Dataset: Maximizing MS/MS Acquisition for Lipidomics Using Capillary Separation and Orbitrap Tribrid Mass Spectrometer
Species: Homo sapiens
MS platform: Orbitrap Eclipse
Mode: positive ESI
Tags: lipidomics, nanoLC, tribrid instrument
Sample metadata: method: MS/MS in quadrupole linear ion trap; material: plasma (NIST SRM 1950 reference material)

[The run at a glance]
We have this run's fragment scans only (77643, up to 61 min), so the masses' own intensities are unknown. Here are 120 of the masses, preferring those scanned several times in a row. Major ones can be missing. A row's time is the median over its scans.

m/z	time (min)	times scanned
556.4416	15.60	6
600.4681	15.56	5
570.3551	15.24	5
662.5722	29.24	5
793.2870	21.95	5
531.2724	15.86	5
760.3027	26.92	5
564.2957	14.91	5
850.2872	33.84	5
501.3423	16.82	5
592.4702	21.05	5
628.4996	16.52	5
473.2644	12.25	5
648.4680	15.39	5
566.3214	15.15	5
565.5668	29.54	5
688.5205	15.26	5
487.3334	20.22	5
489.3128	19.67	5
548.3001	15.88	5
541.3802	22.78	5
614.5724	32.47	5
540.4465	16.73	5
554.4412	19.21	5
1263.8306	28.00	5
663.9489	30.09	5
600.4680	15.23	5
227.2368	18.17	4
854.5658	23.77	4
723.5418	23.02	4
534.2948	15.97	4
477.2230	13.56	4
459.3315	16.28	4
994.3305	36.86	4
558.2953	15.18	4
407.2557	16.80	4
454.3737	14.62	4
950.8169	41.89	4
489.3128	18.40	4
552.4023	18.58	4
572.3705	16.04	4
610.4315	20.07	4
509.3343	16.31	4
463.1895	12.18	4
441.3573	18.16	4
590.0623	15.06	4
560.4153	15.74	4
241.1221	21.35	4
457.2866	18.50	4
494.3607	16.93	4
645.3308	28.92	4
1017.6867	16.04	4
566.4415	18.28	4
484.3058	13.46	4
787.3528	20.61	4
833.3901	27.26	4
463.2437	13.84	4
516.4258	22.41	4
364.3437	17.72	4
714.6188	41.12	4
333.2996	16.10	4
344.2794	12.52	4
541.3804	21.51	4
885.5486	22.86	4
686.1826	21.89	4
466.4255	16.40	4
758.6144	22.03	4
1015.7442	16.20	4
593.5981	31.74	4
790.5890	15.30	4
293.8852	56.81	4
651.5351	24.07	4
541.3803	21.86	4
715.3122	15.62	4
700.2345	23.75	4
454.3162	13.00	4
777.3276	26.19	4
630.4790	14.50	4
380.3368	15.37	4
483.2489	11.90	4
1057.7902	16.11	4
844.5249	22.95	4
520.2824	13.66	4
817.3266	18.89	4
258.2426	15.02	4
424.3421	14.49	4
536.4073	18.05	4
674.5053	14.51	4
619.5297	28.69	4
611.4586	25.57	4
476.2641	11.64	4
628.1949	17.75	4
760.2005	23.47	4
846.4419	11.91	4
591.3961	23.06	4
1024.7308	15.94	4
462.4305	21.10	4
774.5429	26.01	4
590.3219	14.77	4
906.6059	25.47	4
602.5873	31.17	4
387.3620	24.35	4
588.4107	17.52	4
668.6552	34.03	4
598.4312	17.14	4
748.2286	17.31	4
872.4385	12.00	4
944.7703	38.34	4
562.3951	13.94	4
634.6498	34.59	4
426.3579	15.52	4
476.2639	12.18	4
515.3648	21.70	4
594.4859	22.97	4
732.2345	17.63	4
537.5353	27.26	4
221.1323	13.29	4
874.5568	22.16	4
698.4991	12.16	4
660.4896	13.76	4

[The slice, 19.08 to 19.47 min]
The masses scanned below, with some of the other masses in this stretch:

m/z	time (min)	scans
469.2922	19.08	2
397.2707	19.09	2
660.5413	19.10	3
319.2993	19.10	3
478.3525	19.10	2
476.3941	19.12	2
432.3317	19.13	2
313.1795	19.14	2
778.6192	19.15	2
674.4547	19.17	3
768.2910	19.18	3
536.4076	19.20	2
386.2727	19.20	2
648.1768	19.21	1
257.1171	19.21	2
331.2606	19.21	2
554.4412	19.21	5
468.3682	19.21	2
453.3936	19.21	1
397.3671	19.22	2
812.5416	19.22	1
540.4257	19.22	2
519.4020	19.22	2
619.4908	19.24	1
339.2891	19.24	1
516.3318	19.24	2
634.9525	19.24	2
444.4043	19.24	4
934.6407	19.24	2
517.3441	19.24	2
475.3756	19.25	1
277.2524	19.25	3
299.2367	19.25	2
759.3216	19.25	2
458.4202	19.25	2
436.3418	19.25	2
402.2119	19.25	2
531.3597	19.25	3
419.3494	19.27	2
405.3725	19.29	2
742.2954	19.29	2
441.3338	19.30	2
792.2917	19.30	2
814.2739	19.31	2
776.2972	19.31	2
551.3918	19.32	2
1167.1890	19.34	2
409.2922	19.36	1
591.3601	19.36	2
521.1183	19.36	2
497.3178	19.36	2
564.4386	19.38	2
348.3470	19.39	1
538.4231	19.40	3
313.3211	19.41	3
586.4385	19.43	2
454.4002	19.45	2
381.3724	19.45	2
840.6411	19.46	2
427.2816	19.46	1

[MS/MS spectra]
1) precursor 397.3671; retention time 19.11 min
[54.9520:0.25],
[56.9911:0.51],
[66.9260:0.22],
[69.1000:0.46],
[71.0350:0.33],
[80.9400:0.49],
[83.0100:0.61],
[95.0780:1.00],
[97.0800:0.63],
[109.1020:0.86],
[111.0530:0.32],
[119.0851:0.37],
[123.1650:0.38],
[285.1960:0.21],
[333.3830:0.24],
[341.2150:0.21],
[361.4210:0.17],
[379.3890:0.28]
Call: No confident formula. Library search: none.

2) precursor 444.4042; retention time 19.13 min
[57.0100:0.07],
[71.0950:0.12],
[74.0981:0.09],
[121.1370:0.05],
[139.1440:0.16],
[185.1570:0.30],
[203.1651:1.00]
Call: Ion formula C26H54NO4+; adduct and structure open. A better scan would help confirm this.

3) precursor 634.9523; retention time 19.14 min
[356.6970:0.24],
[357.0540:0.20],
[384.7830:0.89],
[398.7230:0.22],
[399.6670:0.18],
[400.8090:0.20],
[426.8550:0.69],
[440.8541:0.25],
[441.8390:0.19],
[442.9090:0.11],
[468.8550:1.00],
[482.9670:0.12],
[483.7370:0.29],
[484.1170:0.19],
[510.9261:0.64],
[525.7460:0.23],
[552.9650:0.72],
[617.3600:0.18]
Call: Reads as inorganic or metal-containing ion. Confidence 0.65.

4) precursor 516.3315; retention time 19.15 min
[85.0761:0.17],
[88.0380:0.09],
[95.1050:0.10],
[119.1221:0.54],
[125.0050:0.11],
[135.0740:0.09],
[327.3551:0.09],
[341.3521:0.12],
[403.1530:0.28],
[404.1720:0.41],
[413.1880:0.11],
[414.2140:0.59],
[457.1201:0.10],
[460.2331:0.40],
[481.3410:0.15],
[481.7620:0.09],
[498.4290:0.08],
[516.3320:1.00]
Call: No confident formula. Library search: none.

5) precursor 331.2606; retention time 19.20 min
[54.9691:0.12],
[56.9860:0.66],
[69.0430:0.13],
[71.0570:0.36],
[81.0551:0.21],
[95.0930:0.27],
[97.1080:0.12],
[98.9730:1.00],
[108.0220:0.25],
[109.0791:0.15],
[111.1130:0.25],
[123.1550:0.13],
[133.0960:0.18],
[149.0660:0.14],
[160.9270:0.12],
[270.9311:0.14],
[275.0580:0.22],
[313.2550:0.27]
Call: Best ion formula, uncertain: C20H36NaO2+. Another ion of the same compound would help confirm this. Much of the strong signal is not assigned to this ion.

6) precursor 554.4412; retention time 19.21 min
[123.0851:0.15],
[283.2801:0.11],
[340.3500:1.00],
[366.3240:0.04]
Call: Ion formula C32H60NO6+; adduct and structure open. A better scan would help confirm this. Much of the strong signal is not assigned to this ion.

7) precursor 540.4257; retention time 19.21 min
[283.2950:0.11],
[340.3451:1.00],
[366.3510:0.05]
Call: Ion formula C31H58NO6+; adduct and structure open. A better scan would help confirm this.

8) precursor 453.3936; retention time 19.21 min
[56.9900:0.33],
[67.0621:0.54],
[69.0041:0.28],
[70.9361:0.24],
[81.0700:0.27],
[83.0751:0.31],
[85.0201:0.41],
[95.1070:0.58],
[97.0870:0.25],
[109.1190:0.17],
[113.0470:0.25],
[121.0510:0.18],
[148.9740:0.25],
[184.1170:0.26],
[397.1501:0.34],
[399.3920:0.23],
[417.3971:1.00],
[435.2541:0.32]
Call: Best ion formula, uncertain: C28H53O4+. Another ion of the same compound would help confirm this.

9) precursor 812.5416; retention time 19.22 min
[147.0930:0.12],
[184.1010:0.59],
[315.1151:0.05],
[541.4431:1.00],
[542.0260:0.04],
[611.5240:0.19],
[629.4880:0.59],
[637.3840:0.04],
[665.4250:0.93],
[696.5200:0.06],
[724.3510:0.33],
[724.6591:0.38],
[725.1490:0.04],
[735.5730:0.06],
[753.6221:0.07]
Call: Best ion formula, uncertain: C42H80NNaO10P+. Another ion of the same compound would help confirm this. Confidence 0.78.
Fragment ions: 637.3840 = C33H59NaO8P+ | 611.5240 = C37H71O6+

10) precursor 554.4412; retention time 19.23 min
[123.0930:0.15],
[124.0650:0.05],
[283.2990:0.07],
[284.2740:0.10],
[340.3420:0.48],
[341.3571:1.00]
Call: Ion formula C32H60NO6+; adduct and structure open. A better scan would help confirm this. Much of the strong signal is not assigned to this ion.

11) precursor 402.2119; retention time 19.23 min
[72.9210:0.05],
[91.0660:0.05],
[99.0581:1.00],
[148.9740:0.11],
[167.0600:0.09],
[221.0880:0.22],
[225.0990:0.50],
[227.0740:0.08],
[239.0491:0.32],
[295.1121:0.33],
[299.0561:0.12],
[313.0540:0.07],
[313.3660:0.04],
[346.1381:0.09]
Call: Reads as siloxane background ion. A better scan would help confirm this. Confidence 0.93.

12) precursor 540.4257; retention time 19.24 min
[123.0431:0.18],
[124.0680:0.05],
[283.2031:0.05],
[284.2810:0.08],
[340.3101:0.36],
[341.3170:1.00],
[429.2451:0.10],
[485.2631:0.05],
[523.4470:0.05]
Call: Ion formula C31H58NO6+; adduct and structure open. A better scan would help confirm this. Much of the strong signal is not assigned to this ion.

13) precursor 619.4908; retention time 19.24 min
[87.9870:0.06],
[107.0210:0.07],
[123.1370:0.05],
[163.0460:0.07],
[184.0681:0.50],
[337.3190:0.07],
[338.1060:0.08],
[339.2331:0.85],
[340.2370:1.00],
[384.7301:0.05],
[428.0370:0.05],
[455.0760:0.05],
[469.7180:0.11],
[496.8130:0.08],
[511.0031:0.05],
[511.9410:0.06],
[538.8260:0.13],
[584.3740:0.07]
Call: Best ion formula, uncertain: C36H68NaO6+. A better scan would help confirm this.

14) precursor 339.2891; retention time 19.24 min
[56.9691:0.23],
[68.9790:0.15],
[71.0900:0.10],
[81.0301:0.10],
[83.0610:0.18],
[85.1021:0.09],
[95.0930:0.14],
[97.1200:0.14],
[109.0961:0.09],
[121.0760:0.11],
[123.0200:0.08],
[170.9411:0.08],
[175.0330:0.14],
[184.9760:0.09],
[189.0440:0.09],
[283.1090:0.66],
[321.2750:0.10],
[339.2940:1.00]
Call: No confident formula. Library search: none.

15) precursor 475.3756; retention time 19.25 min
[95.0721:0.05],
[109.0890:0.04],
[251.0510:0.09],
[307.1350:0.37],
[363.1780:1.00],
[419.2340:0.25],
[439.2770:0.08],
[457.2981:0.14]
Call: Best ion formula, uncertain: C28H52NaO4+. Another ion of the same compound would help confirm this. Much of the strong signal is not assigned to this ion.

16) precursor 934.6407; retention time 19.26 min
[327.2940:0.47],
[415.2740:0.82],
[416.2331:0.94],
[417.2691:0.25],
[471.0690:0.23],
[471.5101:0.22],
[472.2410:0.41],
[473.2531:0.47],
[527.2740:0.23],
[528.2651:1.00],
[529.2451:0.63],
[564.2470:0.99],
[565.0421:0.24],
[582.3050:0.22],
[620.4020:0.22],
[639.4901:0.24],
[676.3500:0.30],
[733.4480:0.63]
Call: Best ion formula, uncertain: C56H88NO10+. A better scan would help confirm this.

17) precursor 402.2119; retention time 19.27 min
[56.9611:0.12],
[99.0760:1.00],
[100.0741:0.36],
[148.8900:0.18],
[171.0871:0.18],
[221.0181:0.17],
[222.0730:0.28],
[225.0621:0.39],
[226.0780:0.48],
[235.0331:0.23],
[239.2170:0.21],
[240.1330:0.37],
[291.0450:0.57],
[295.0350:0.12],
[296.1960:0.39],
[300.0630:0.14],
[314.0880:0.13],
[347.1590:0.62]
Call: Reads as siloxane background ion. A better scan would help confirm this. Confidence 0.93.

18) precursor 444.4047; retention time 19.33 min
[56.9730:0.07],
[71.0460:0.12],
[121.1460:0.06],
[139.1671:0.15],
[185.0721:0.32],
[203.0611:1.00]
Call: Ion formula C26H54NO4+; adduct and structure open. A better scan would help confirm this. Much of the strong signal is not assigned to this ion.

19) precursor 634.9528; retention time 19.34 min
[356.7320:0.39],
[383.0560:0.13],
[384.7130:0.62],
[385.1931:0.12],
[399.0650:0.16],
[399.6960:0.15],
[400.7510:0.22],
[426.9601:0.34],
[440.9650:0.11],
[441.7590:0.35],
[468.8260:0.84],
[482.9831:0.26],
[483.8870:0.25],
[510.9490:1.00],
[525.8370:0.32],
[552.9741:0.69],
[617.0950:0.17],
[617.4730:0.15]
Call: Reads as inorganic or metal-containing ion. Confidence 0.65.

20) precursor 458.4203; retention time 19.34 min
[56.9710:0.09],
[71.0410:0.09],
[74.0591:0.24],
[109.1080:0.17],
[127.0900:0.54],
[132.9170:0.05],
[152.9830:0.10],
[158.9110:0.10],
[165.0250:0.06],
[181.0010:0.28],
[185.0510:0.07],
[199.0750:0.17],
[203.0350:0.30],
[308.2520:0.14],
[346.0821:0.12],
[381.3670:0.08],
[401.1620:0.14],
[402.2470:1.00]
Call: Best ion formula, uncertain: C27H56NO4+. Much of the strong signal is not assigned to this ion.

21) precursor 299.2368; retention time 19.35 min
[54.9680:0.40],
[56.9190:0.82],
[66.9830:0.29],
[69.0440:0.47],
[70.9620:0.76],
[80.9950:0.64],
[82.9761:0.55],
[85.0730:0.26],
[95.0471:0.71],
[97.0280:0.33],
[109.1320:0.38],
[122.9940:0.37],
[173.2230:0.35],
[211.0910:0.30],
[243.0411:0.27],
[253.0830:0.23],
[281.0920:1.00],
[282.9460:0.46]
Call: No confident formula. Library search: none.

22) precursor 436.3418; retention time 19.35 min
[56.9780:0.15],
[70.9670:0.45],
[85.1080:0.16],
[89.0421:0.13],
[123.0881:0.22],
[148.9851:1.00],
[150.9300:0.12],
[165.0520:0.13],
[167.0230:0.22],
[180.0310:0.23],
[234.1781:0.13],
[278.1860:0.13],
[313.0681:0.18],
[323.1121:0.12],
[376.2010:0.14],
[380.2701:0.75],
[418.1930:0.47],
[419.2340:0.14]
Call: Best ion formula, uncertain: C26H46NO4+.

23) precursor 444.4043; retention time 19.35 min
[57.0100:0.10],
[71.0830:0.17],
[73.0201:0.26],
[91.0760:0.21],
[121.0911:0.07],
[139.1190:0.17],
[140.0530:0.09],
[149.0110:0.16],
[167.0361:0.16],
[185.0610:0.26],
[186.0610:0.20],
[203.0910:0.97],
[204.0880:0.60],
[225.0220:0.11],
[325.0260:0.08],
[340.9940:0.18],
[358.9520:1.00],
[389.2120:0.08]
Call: Ion formula C26H54NO4+; adduct and structure open. A better scan would help confirm this. Much of the strong signal is not assigned to this ion.

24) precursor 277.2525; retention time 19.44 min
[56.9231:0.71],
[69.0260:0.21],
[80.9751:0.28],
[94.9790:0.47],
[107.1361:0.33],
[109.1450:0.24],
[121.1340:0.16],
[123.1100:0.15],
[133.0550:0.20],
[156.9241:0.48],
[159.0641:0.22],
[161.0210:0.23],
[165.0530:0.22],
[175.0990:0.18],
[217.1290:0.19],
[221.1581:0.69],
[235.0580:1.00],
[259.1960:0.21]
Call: Ion formula C19H33O+; adduct and structure open. A better scan would help confirm this. Much of the strong signal is not assigned to this ion.

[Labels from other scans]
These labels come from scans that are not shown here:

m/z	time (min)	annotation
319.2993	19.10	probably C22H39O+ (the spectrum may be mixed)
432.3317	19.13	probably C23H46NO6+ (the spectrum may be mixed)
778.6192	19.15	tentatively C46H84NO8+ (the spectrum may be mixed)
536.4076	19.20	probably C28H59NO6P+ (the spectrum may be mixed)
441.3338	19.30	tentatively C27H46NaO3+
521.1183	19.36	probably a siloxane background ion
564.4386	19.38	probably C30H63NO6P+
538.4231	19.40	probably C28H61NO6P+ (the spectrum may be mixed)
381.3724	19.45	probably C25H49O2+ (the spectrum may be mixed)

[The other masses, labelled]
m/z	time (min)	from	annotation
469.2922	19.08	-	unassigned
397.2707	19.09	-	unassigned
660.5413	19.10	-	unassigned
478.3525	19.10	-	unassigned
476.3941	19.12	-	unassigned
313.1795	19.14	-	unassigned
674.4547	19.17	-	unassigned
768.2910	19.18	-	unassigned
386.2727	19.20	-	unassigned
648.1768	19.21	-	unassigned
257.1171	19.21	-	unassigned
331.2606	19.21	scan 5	tentatively C20H36NaO2+ (the spectrum may be mixed)
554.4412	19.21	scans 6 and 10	probably C32H60NO6+ (the spectrum may be mixed)
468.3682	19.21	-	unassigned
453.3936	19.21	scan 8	tentatively C28H53O4+
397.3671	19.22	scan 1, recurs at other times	unassigned (perhaps background, or a peak's tail)
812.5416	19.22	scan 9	tentatively C42H80NNaO10P+
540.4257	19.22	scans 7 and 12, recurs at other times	probably C31H58NO6+ (perhaps background, or a peak's tail)
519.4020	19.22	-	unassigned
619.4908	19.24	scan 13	tentatively C36H68NaO6+
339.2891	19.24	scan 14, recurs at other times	unassigned (perhaps background, or a peak's tail)
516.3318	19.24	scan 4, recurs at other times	unassigned (perhaps background, or a peak's tail)
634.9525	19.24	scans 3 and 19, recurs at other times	probably an inorganic or metal-containing ion (perhaps background, or a peak's tail)
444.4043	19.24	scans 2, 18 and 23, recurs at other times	probably C26H54NO4+ (perhaps background, or a peak's tail)
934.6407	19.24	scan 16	tentatively C56H88NO10+
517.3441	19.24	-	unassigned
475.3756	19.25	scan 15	tentatively C28H52NaO4+ (the spectrum may be mixed)
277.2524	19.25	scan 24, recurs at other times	probably C19H33O+ (the spectrum may be mixed) (perhaps background, or a peak's tail)
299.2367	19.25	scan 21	unassigned
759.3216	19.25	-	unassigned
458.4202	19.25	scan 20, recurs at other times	tentatively C27H56NO4+ (the spectrum may be mixed) (perhaps background, or a peak's tail)
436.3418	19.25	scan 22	tentatively C26H46NO4+
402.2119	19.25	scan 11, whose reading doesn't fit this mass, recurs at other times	unassigned (perhaps background, or a peak's tail)
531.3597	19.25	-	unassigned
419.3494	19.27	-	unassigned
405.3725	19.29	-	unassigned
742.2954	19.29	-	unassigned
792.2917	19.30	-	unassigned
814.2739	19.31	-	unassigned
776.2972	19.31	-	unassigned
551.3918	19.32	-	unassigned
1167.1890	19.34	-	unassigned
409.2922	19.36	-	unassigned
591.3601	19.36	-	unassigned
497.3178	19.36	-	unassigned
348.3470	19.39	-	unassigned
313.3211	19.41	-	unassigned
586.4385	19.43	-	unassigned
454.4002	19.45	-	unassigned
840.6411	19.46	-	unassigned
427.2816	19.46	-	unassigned